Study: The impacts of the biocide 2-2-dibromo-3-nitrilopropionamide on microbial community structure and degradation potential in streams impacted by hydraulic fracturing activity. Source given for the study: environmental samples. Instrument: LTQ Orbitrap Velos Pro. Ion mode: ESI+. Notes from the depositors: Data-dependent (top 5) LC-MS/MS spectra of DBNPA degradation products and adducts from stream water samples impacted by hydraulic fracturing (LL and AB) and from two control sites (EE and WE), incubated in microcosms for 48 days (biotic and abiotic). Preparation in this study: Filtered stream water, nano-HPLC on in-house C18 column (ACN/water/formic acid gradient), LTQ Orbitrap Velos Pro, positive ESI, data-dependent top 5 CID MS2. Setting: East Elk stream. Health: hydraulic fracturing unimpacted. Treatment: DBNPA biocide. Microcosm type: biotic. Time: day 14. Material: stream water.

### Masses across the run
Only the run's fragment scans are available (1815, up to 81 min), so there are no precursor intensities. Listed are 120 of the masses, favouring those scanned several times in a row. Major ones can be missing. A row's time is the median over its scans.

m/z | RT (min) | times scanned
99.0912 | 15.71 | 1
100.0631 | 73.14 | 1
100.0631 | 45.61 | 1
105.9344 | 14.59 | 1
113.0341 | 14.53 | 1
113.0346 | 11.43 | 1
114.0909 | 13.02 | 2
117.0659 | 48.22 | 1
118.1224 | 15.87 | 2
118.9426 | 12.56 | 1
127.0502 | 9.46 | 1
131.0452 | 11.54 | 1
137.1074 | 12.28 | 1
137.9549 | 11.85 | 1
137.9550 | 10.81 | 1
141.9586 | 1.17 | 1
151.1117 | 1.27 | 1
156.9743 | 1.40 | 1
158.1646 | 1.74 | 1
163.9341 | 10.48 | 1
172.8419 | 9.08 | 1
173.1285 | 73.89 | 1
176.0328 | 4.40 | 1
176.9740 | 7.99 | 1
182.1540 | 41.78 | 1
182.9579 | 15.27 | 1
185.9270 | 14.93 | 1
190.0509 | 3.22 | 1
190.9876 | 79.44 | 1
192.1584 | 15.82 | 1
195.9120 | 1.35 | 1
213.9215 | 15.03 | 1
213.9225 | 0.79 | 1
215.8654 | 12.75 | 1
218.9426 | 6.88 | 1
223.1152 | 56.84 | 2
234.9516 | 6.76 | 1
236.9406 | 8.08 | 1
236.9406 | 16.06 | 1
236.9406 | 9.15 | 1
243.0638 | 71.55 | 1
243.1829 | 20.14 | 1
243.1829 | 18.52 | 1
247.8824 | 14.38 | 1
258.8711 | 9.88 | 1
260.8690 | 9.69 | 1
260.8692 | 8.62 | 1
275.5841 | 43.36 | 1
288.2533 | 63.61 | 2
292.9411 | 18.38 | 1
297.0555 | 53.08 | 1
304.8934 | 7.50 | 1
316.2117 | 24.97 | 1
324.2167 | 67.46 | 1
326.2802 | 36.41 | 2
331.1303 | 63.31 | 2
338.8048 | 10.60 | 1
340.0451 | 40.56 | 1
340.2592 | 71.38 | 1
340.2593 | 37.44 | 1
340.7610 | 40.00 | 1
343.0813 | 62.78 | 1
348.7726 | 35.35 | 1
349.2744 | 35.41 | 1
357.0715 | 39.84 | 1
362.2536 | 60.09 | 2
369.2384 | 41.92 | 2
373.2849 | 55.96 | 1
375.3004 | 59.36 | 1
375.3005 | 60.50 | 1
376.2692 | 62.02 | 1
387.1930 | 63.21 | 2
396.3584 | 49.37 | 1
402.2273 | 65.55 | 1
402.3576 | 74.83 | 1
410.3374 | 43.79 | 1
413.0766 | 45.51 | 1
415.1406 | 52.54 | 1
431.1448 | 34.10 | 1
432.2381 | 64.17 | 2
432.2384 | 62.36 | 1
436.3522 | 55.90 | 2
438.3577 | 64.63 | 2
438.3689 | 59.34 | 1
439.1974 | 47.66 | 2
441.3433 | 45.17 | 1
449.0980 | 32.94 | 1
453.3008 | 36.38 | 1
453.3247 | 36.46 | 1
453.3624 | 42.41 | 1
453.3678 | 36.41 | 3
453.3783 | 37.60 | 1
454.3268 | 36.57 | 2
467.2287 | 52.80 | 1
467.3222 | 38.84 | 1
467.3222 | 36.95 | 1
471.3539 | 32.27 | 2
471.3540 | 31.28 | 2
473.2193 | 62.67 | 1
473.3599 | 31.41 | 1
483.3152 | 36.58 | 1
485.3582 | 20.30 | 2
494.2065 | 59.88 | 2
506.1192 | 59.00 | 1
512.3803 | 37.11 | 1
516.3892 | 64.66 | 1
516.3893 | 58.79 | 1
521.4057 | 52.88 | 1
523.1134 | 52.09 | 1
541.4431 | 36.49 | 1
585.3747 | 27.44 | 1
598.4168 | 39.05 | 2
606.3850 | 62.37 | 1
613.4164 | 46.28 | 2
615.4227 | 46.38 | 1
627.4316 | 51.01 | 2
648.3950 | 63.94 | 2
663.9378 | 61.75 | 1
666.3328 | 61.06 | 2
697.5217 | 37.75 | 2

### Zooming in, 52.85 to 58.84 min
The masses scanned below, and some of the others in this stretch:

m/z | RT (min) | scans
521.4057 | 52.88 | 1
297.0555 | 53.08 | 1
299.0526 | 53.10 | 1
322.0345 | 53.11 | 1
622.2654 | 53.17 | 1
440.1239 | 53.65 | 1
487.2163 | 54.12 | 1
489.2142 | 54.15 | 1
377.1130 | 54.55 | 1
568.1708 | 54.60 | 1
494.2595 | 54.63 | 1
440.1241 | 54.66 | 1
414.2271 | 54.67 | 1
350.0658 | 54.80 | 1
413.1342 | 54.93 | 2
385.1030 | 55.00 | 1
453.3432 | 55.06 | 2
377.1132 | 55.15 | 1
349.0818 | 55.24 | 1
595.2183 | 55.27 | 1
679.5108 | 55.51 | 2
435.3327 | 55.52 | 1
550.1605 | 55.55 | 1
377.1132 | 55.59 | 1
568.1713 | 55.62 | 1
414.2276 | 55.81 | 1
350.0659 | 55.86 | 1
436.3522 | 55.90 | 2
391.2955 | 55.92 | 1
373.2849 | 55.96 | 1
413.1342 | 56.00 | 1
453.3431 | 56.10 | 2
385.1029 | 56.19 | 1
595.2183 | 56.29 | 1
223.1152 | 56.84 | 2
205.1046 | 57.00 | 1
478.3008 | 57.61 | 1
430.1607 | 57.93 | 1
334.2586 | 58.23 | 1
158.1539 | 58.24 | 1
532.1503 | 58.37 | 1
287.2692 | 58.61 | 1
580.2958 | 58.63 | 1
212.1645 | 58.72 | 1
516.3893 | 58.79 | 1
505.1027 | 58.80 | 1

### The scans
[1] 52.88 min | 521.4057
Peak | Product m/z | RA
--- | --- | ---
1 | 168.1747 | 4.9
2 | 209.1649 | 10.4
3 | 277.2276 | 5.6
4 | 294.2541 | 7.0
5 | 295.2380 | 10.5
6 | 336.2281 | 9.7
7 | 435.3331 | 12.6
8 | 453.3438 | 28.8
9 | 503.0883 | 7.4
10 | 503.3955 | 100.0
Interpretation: C29H53N4O4+; most likely C29H52N4O4 as [M+H]+. No structure assigned.
Peaks: m/z 503.3955 C29H51N4O3+ (H2O lost) | m/z 453.3438 C24H45N4O4+ (C5H8 lost) | m/z 435.3331 C24H43N4O3+ (C5H10O lost) | m/z 336.2281 C18H30N3O3+ | m/z 295.2380 C17H31N2O2+ | m/z 294.2541 C17H32N3O+ | m/z 277.2276 C17H29N2O+ | m/z 209.1649 C12H21N2O+ | m/z 168.1747 C11H22N+

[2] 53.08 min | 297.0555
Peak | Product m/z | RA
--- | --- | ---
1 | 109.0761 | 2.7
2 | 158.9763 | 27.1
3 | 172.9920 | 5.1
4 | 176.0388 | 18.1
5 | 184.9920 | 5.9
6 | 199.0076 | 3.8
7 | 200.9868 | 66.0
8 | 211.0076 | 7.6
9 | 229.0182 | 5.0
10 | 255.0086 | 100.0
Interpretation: [M+H]+ of imazalil (C14H14Cl2N2O); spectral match. C=CCOC(Cn1ccnc1)c1ccc(Cl)cc1Cl. Belongs to Benzenoids > Benzene and substituted derivatives.
Peaks: m/z 255.0086 C11H9Cl2N2O+ (C3H6 lost) | m/z 229.0182 C11H11Cl2O+ from *CC(OCC=C)c1ccc(Cl)cc1Cl | m/z 211.0076 C11H9Cl2+ (C3H6N2O lost) | m/z 200.9868 C9H7Cl2O+ (C5H8N2 lost) | m/z 199.0076 C10H9Cl2+ (C4H6N2O lost) | m/z 184.9920 C9H7Cl2+ | m/z 176.0388 C11H9Cl+• | m/z 172.9920 C8H7Cl2+ | m/z 158.9763 C7H5Cl2+ | m/z 109.0761 C6H9N2+

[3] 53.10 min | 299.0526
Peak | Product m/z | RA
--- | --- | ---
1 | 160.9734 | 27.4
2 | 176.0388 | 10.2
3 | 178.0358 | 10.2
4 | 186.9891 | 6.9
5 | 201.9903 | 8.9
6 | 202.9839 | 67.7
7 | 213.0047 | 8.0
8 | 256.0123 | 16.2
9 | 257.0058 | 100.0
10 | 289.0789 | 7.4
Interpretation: Tentative composition C14H15Cl2N2O+. The selected precursor is its M+2 isotope peak.

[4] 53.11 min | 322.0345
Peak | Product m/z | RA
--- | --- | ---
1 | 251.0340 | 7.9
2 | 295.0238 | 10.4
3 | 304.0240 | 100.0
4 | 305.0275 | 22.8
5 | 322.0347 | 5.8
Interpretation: Losses from the precursor: H2O to 304.0240, HCN to 295.0238. Candidate ion formulas, none certain: C9H12N3O8S+ 0.16. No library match.

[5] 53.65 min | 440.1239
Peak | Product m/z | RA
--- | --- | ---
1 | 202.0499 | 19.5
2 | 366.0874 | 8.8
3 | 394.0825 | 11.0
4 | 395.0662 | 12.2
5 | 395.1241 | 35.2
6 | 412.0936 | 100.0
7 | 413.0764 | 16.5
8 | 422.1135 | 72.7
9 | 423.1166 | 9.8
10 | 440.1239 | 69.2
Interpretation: C25H18N3O5+; most likely C25H17N3O5 as [M+H]+. No structure assigned.
Peaks: m/z 440.1239 C25H18N3O5+ (precursor) | m/z 422.1135 C25H16N3O4+ (H2O lost) | m/z 412.0936 C23H14N3O5+ (C2H4 lost) | m/z 395.1241 C24H17N3O3+• | m/z 394.0825 C23H12N3O4+ (C2H6O lost) | m/z 366.0874 C22H12N3O3+ (C3H6O2 lost) | m/z 202.0499 C11H8NO3+

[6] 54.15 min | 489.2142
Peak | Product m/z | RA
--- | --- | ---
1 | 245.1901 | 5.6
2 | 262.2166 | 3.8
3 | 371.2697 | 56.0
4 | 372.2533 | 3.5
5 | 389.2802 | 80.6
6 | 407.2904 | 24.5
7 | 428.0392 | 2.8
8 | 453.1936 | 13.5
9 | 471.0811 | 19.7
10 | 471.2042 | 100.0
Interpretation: Losses from the precursor: H2O to 471.2042, 2 H2O to 453.1936. No formula scored well. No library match.

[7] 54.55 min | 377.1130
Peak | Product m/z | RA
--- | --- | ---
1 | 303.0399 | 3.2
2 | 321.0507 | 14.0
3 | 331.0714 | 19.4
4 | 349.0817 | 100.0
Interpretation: Losses from the precursor: C2H4 to 349.0817, C2H6O to 331.0714, C4H8 to 321.0507. Candidate ion formulas, none certain: C21H17N2O5+ 0.46. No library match.

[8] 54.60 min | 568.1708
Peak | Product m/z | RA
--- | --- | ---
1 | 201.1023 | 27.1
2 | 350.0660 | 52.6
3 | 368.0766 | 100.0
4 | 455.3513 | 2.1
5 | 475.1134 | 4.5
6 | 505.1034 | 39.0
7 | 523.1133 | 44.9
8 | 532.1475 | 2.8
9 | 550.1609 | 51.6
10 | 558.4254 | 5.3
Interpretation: Losses from the precursor: H2O to 550.1609, C2H7N to 523.1133. Candidate ion formulas, none certain: C27H32NNaO9P+ 0.58; C31H26N3O8+ 0.12; C28H32ClNNaO8+ 0.11. The first would be C27H32NO9P as [M+Na]+. If C27H32NNaO9P+: fragments: 550.1609 C27H30NNaO8P+, 523.1133 C25H25NaO9P+, 350.0660 C19H12NO6+. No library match.

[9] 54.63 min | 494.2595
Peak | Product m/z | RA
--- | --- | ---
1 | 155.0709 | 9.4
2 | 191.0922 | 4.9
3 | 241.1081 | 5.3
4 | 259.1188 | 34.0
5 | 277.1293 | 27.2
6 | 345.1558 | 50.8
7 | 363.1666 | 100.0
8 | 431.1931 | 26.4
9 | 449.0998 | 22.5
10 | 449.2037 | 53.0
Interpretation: Losses from the precursor: C2H7N to 449.2037. Candidate ion formulas, none certain: C22H40NO11+ 0.54. If C22H40NO11+: fragment formulas: 449.2037 C20H33O11+, 431.1931 C20H31O10+, 363.1666 C16H27O9+, 345.1558 C16H25O8+, 277.1293 C12H21O7+, 259.1188 C12H19O6+, 241.1081 C12H17O5+, 191.0922 C8H15O5+, 155.0709 C8H11O3+. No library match.

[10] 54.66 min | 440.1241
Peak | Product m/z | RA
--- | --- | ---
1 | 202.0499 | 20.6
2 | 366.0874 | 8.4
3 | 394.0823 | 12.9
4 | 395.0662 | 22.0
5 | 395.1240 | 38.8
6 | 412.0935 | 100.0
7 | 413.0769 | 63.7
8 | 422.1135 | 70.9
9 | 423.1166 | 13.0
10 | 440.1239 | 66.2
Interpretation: C25H18N3O5+; most likely C25H17N3O5 as [M+H]+. No structure assigned.
Peaks: m/z 440.1239 C25H18N3O5+ (precursor) | m/z 422.1135 C25H16N3O4+ (H2O lost) | m/z 412.0935 C23H14N3O5+ (C2H4 lost) | m/z 395.1240 C24H17N3O3+• | m/z 394.0823 C23H12N3O4+ (C2H6O lost) | m/z 366.0874 C22H12N3O3+ (C3H6O2 lost) | m/z 202.0499 C11H8NO3+

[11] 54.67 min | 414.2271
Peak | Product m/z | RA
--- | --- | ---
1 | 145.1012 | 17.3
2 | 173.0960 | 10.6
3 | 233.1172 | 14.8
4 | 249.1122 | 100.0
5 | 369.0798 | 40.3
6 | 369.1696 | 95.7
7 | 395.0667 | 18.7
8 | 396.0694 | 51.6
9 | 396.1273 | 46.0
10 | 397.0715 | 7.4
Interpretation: Losses from the precursor: C2H7N to 369.1696. No formula scored well. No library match.

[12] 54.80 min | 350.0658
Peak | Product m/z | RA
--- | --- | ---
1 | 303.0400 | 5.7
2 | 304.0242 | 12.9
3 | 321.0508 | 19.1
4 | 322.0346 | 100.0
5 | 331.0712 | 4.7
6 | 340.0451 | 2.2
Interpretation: Losses from the precursor: C2H4 to 322.0346, C2H6O to 304.0242. No formula scored well. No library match.

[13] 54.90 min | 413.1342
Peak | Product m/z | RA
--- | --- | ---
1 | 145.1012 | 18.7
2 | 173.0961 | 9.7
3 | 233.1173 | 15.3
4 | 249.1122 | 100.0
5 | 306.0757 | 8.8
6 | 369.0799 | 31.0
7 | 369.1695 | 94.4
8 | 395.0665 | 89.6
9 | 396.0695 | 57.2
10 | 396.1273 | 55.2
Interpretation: No formula scored well. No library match.

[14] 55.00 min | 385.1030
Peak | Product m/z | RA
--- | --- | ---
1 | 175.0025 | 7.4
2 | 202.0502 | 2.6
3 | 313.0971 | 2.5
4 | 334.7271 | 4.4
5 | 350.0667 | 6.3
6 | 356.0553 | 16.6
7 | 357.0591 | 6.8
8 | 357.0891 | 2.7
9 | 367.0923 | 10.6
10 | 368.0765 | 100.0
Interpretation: Tentative composition C19H17N2O7+.
Peaks: m/z 368.0765 C19H14NO7+ (NH3 lost) | m/z 367.0923 C19H15N2O6+ (H2O lost) | m/z 350.0667 C19H12NO6+ (H2O + NH3 lost)
Structure candidates for C19H16N2O7 [M+H]+, most likely first: NC(=O)C1=C(O)C2(O)C(=O)c3c(cc4cccc(O)c4c3O)CC2C(N)C1=O, p=0.48 | other, p=0.52

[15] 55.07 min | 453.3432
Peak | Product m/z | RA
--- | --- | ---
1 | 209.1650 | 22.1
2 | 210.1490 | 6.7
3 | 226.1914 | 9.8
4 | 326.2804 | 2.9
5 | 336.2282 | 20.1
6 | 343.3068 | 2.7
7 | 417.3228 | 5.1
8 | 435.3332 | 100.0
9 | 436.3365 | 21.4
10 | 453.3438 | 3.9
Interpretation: [M+H]+ of C24H44N4O4; best candidate, uncertain: O=C1CCCCC(=O)NCCCCCCNC(=O)CCCCC(=O)NCCCCCCN1. Likely class: Lactams.
Peaks: m/z 453.3438 C24H45N4O4+ (precursor) | m/z 435.3332 C24H43N4O3+ (H2O lost) | m/z 417.3228 C24H41N4O2+ (2 H2O lost) | m/z 336.2282 C18H30N3O3+ | m/z 226.1914 C12H24N3O+ | m/z 210.1490 C12H20NO2+ | m/z 209.1650 C12H21N2O+
Structure candidates for C24H44N4O4 [M+H]+, most likely first: O=C1CCCCC(=O)NCCCCCCNC(=O)CCCCC(=O)NCCCCCCN1, p=0.65 | O=C1CCCCCNC(=O)CCCCCNC(=O)CCCCCNC(=O)CCCCCN1, p=0.08 | other, p=0.27

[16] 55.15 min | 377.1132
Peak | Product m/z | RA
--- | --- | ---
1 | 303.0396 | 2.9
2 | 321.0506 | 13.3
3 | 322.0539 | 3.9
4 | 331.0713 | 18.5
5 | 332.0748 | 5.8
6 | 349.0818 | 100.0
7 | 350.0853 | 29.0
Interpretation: Losses from the precursor: C2H4 to 349.0818, C2H6O to 331.0713, C4H8 to 321.0506. Candidate ion formulas, none certain: C21H17N2O5+ 0.27. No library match.

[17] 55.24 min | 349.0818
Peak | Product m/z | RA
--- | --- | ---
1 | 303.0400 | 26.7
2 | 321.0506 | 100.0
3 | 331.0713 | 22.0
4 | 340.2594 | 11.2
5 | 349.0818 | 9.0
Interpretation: Losses from the precursor: H2O to 331.0713, C2H4 to 321.0506, C2H6O to 303.0400. Candidate ion formulas, none certain: C19H13N2O5+ 0.51; C17H18O6P+ 0.21. The first would be C19H12N2O5 as [M+H]+. If C19H13N2O5+: assigned ions: 331.0713 C19H11N2O4+, 321.0506 C17H9N2O5+. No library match.

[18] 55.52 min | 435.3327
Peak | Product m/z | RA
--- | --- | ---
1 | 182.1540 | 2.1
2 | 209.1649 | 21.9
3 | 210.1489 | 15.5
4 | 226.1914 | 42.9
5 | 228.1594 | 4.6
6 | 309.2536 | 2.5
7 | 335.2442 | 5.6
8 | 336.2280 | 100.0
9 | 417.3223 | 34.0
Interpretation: Tentative composition C24H43N4O3+. May be an in-source fragment.
Peaks: m/z 417.3223 C24H41N4O2+ (H2O lost) | m/z 336.2280 C18H30N3O3+ (C6H13N lost) | m/z 335.2442 C18H31N4O2+ | m/z 228.1594 C12H22NO3+ | m/z 226.1914 C12H24N3O+ | m/z 210.1489 C12H20NO2+ | m/z 209.1649 C12H21N2O+

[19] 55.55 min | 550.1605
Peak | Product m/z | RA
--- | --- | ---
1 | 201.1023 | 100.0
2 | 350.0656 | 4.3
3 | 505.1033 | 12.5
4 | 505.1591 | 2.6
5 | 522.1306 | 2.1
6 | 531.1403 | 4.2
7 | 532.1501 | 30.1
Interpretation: Losses from the precursor: H2O to 532.1501, C2H7N to 505.1033. No formula scored well. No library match.

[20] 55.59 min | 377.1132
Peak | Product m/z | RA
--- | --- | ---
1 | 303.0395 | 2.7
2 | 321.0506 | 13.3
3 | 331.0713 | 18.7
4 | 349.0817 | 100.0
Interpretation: Losses from the precursor: C2H4 to 349.0817, C2H6O to 331.0713, C4H8 to 321.0506. Candidate ion formulas, none certain: C21H17N2O5+ 0.45. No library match.

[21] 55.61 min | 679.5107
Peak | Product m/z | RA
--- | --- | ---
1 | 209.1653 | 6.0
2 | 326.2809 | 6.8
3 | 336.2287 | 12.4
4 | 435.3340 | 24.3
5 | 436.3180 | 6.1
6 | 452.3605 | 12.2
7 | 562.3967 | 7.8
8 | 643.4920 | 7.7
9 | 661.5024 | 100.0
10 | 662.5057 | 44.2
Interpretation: [M+H]+ of C36H66N6O6; best candidate, uncertain: O=C1CCCCC(=O)NCCCCCCNC(=O)CCCCC(=O)NCCCCCCNC(=O)CCCCC(=O)NCCCCCCN1.
Peaks: m/z 661.5024 C36H65N6O5+ (H2O lost) | m/z 643.4920 C36H63N6O4+ (2 H2O lost) | m/z 562.3967 C30H52N5O5+ | m/z 452.3605 C24H46N5O3+ | m/z 436.3180 C24H42N3O4+ | m/z 435.3340 C24H43N4O3+ | m/z 336.2287 C18H30N3O3+ | m/z 326.2809 C18H36N3O2+ | m/z 209.1653 C12H21N2O+
Structure candidates for C36H66N6O6 [M+H]+, most likely first: O=C1CCCCC(=O)NCCCCCCNC(=O)CCCCC(=O)NCCCCCCNC(=O)CCCCC(=O)NCCCCCCN1, p=0.62 | other, p=0.38

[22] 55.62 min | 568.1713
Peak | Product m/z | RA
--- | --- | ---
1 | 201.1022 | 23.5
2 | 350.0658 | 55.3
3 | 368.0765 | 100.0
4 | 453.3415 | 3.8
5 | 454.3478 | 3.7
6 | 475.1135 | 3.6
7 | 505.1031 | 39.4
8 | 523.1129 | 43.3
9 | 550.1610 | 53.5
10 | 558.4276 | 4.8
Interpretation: Losses from the precursor: H2O to 550.1610, C2H7N to 523.1129. Candidate ion formulas, none certain: C31H26N3O8+ 0.30. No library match.

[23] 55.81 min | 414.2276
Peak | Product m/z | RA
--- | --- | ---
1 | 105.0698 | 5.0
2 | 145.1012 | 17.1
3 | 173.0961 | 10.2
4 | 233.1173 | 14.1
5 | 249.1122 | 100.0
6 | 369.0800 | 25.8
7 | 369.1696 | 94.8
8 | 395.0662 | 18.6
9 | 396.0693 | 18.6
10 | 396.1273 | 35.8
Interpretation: Losses from the precursor: C2H7N to 369.1696. No formula scored well. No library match.

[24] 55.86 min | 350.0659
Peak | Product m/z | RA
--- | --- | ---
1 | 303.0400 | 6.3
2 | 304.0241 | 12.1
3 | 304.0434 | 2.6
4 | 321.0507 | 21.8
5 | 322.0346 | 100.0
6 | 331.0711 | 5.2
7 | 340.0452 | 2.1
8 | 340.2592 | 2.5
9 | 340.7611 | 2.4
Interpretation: Losses from the precursor: C2H4 to 322.0346, C2H6O to 304.0241. No formula scored well. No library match.

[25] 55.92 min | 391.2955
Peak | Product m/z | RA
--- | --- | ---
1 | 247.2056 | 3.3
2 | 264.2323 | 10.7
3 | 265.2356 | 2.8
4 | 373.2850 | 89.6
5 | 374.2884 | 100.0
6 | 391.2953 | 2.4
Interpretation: Tentative composition C23H39N2O3+.
Peaks: m/z 391.2953 C23H39N2O3+ (precursor) | m/z 373.2850 C23H37N2O2+ (H2O lost) | m/z 264.2323 C17H30NO+

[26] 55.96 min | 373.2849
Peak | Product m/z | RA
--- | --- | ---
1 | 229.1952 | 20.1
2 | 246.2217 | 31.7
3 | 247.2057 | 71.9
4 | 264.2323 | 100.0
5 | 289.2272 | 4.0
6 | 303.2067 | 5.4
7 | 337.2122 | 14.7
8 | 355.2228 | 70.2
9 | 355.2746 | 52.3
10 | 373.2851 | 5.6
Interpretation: Ion formula C23H37N2O2+; adduct and structure open.
Peaks: m/z 373.2851 C23H37N2O2+ (precursor) | m/z 355.2746 C23H35N2O+ (H2O lost) | m/z 303.2067 C18H27N2O2+ (C5H10 lost) | m/z 289.2272 C18H29N2O+ (C5H8O lost) | m/z 264.2323 C17H30NO+ | m/z 247.2057 C17H27O+ | m/z 246.2217 C17H28N+ | m/z 229.1952 C17H25+

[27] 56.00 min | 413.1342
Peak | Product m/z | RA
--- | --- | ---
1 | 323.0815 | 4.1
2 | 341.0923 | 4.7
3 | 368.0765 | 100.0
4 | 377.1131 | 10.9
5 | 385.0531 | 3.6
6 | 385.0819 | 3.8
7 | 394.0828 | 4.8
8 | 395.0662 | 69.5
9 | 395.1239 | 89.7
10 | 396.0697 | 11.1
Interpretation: Losses from the precursor: H2O to 395.1239, 2 H2O to 377.1131, C2H7N to 368.0765. No formula scored well. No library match.

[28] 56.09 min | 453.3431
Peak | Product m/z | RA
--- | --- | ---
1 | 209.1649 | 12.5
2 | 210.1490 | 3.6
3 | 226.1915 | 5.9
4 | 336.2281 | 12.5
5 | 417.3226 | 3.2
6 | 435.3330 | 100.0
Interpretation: [M+H]+ of C24H44N4O4; best candidate, uncertain: O=C1CCCCC(=O)NCCCCCCNC(=O)CCCCC(=O)NCCCCCCN1. Likely class: Lactams.
Peaks: m/z 435.3330 C24H43N4O3+ (H2O lost) | m/z 336.2281 C18H30N3O3+ | m/z 226.1915 C12H24N3O+ | m/z 209.1649 C12H21N2O+
Structure candidates for C24H44N4O4 [M+H]+, most likely first: O=C1CCCCC(=O)NCCCCCCNC(=O)CCCCC(=O)NCCCCCCN1, p=0.64 | O=C1CCCCCNC(=O)CCCCCNC(=O)CCCCCNC(=O)CCCCCN1, p=0.08 | other, p=0.28

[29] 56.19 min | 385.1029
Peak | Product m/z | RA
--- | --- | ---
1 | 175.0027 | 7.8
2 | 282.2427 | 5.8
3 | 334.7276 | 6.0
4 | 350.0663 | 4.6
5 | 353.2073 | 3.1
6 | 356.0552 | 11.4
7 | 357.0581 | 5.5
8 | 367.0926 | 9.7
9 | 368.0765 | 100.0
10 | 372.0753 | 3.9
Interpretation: Tentative composition C19H17N2O7+.
Peaks: m/z 368.0765 C19H14NO7+ (NH3 lost) | m/z 367.0926 C19H15N2O6+ (H2O lost) | m/z 350.0663 C19H12NO6+ (H2O + NH3 lost)
Structure candidates for C19H16N2O7 [M+H]+, most likely first: NC(=O)C1=C(O)C2(O)C(=O)c3c(cc4cccc(O)c4c3O)CC2C(N)C1=O, p=0.48 | other, p=0.52

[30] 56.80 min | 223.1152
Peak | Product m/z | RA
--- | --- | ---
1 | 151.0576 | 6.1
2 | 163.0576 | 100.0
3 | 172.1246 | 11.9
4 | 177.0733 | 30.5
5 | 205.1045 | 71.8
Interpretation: C13H19OS+; most likely C13H18OS as [M+H]+. No structure assigned. Likely class: Thiophenols.
Peaks: m/z 205.1045 C13H17S+ (H2O lost) | m/z 177.0733 C11H13S+ (C2H6O lost) | m/z 172.1246 C13H16+• | m/z 163.0576 C10H11S+ (C3H8O lost) | m/z 151.0576 C9H11S+ (C4H8O lost)

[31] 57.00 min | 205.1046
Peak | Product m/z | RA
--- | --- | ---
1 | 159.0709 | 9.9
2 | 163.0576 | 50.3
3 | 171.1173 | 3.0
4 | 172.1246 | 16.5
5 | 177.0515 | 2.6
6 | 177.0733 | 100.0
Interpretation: Tentative composition C13H17S+.
Peaks: m/z 177.0733 C11H13S+ (C2H4 lost) | m/z 172.1246 C13H16+• | m/z 163.0576 C10H11S+ (C3H6 lost)

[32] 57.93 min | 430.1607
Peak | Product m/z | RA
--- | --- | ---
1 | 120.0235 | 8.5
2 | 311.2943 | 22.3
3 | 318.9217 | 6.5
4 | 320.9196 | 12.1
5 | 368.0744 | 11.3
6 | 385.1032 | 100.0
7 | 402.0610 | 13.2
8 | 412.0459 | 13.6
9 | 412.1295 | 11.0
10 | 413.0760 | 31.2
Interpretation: Tentative composition C21H24N3O7+.

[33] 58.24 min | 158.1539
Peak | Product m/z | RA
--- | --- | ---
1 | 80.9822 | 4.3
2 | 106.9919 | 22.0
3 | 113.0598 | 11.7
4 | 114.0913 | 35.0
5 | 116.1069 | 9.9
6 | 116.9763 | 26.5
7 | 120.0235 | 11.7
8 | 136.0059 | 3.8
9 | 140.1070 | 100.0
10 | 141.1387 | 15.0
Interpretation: C9H20NO+; most likely C9H19NO as [M+H]+. No structure assigned. Some main peaks are unassigned, so the spectrum may be mixed.

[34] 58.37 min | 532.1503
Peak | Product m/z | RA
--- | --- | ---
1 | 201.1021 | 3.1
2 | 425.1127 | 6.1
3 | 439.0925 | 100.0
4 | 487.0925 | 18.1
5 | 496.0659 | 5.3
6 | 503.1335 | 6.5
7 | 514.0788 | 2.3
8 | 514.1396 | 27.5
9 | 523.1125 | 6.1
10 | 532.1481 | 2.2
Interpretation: C31H22N3O6+; most likely C31H21N3O6 as [M+H]+. No structure assigned.
Peaks: m/z 532.1481 C31H22N3O6+ (precursor) | m/z 514.1396 C31H20N3O5+ (H2O lost) | m/z 487.0925 C29H15N2O6+ (C2H7N lost) | m/z 439.0925 C25H15N2O6+ (C6H7N lost) | m/z 425.1127 C25H17N2O5+
Structure candidates for C31H21N3O6 [M+H]+, most likely first: O=C(O)c1ccccc1C(=O)c1ccc(O)c(N=Nc2c(O)c(C(=O)Nc3ccccc3)cc3ccccc23)c1, p=0.15 | other, p=0.85

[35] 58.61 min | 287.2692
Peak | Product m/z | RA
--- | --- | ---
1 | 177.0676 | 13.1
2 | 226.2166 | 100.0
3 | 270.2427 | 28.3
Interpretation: C16H35N2O2+; most likely C16H34N2O2 as [M+H]+. No structure assigned.
Peaks: m/z 270.2427 C16H32NO2+ (NH3 lost) | m/z 226.2166 C14H28NO+ (C2H7NO lost)
Structure candidates for C16H34N2O2 [M+H]+, most likely first: N-(2-aminoethyl)-N-(2-hydroxyethyl)dodecanamide, CCCCCCCCCCCC(=O)N(CCN)CCO, p=0.05 | N-[2-(2-hydroxyethylamino)ethyl]dodecanamide, CCCCCCCCCCCC(=O)NCCNCCO, p=0.05 | other, p=0.90

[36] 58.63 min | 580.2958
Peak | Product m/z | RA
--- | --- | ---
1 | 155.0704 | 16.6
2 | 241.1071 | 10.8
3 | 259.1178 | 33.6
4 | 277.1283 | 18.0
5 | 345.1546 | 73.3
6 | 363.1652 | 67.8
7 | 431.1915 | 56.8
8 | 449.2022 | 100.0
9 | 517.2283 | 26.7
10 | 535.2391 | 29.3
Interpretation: C26H46NO13+; most likely C26H42O13 as [M+NH4]+. No structure assigned. Likely class: Carboxylic acids and derivatives.
Peaks: m/z 535.2391 C24H39O13+ (C2H7N lost) | m/z 517.2283 C24H37O12+ | m/z 449.2022 C20H33O11+ | m/z 431.1915 C20H31O10+ | m/z 363.1652 C16H27O9+ | m/z 345.1546 C16H25O8+ | m/z 277.1283 C12H21O7+ | m/z 259.1178 C12H19O6+ | m/z 241.1071 C12H17O5+ | m/z 155.0704 C8H11O3+
Structure candidates for C26H42O13 [M+NH4]+, most likely first: CCOC(=O)CC(C)OC(=O)CC(C)OC(=O)CC(C)OC(=O)CC(C)OC(=O)CC(C)OC(=O)CC(C)O (in silico), p=0.18 | other, p=0.82

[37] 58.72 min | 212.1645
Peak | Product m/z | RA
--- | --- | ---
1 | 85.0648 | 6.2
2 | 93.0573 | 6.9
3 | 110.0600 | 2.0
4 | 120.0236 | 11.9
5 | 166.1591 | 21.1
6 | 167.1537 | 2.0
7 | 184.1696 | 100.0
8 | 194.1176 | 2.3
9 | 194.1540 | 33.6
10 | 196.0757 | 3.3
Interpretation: Ion formula C12H22NO2+; adduct and structure open.
Peaks: m/z 194.1540 C12H20NO+ (H2O lost) | m/z 184.1696 C11H22NO+ (CO lost) | m/z 166.1591 C11H20N+ (CH2O2 lost) | m/z 85.0648 C5H9O+

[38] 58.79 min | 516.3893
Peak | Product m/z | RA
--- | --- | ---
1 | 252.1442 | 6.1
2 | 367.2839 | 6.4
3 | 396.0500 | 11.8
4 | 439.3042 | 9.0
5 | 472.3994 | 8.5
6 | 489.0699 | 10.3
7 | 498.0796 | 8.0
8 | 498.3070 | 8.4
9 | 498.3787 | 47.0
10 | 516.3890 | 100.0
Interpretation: Tentative composition C28H54NO7+.
Peaks: m/z 516.3890 C28H54NO7+ (precursor) | m/z 498.3787 C28H52NO6+ (H2O lost) | m/z 472.3994 C27H54NO5+ (CO2 lost) | m/z 439.3042 C25H43O6+ | m/z 367.2839 C22H39O4+ | m/z 252.1442 C10H22NO6+

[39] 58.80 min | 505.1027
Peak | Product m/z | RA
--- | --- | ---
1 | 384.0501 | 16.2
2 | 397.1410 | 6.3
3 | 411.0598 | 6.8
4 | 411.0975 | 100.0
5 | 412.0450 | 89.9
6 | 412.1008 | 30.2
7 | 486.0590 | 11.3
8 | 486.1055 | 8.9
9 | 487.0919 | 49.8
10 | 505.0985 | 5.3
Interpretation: Tentative composition C29H17N2O7+.
Peaks: m/z 505.0985 C29H17N2O7+ (precursor) | m/z 487.0919 C29H15N2O6+ (H2O lost)

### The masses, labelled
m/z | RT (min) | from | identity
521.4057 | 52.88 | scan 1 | probably C29H52N4O4 [M+H]+
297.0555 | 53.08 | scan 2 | putatively imazalil, C14H14Cl2N2O [M+H]+
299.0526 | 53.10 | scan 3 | perhaps an isotope peak of C14H15Cl2N2O+
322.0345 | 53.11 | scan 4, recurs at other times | no label (perhaps background, or a peak's tail)
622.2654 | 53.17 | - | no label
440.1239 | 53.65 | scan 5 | probably C25H17N3O5 [M+H]+
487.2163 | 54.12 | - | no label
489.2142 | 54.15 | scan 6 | no label
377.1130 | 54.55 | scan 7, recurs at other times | no label (perhaps background, or a peak's tail)
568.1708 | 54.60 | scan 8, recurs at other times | no label (perhaps background, or a peak's tail)
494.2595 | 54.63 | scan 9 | no label
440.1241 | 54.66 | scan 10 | probably C25H17N3O5 [M+H]+
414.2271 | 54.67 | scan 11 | no label
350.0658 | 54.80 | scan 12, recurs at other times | no label (perhaps background, or a peak's tail)
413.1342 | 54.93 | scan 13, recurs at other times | no label (perhaps background, or a peak's tail)
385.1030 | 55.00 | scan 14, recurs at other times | tentatively C19H17N2O7+ (perhaps background, or a peak's tail)
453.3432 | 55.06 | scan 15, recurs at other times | tentatively O=C1CCCCC(=O)NCCCCCCNC(=O)CCCCC(=O)NCCCCCCN1, C24H44N4O4 [M+H]+, usually a lab contaminant (perhaps background, or a peak's tail)
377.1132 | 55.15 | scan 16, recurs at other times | no label (perhaps background, or a peak's tail)
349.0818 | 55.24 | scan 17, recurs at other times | no label (perhaps background, or a peak's tail)
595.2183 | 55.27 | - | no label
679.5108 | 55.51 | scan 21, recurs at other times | tentatively O=C1CCCCC(=O)NCCCCCCNC(=O)CCCCC(=O)NCCCCCCNC(=O)CCCCC(=O)NCCCCCCN1, C36H66N6O6 [M+H]+, usually a lab contaminant (perhaps background, or a peak's tail)
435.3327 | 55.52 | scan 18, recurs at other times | tentatively C24H43N4O3+ (perhaps background, or a peak's tail)
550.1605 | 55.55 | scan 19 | no label
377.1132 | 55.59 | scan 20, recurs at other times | no label (perhaps background, or a peak's tail)
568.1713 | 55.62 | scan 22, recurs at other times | no label (perhaps background, or a peak's tail)
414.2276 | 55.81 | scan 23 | no label
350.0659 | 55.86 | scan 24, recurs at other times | no label (perhaps background, or a peak's tail)
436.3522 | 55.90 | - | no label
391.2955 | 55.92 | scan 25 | tentatively C23H39N2O3+
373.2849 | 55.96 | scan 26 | C23H37N2O2+
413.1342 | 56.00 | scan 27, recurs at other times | no label (perhaps background, or a peak's tail)
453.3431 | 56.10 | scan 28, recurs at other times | tentatively O=C1CCCCC(=O)NCCCCCCNC(=O)CCCCC(=O)NCCCCCCN1, C24H44N4O4 [M+H]+, usually a lab contaminant (perhaps background, or a peak's tail)
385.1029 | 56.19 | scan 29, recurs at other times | tentatively C19H17N2O7+ (perhaps background, or a peak's tail)
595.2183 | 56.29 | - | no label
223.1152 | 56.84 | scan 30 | probably C13H18OS [M+H]+
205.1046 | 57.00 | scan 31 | tentatively C13H17S+
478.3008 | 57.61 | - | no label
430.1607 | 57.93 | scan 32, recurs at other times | tentatively C21H24N3O7+ (perhaps background, or a peak's tail)
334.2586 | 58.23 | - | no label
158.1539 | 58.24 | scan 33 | probably C9H19NO [M+H]+ (the spectrum may be mixed)
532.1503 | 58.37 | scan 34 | probably C31H21N3O6 [M+H]+
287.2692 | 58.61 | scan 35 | probably C16H34N2O2 [M+H]+
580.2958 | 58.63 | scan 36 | probably C26H42O13 [M+NH4]+
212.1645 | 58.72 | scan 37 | C12H22NO2+
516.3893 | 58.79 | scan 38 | tentatively C28H54NO7+
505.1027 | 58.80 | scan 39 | tentatively C29H17N2O7+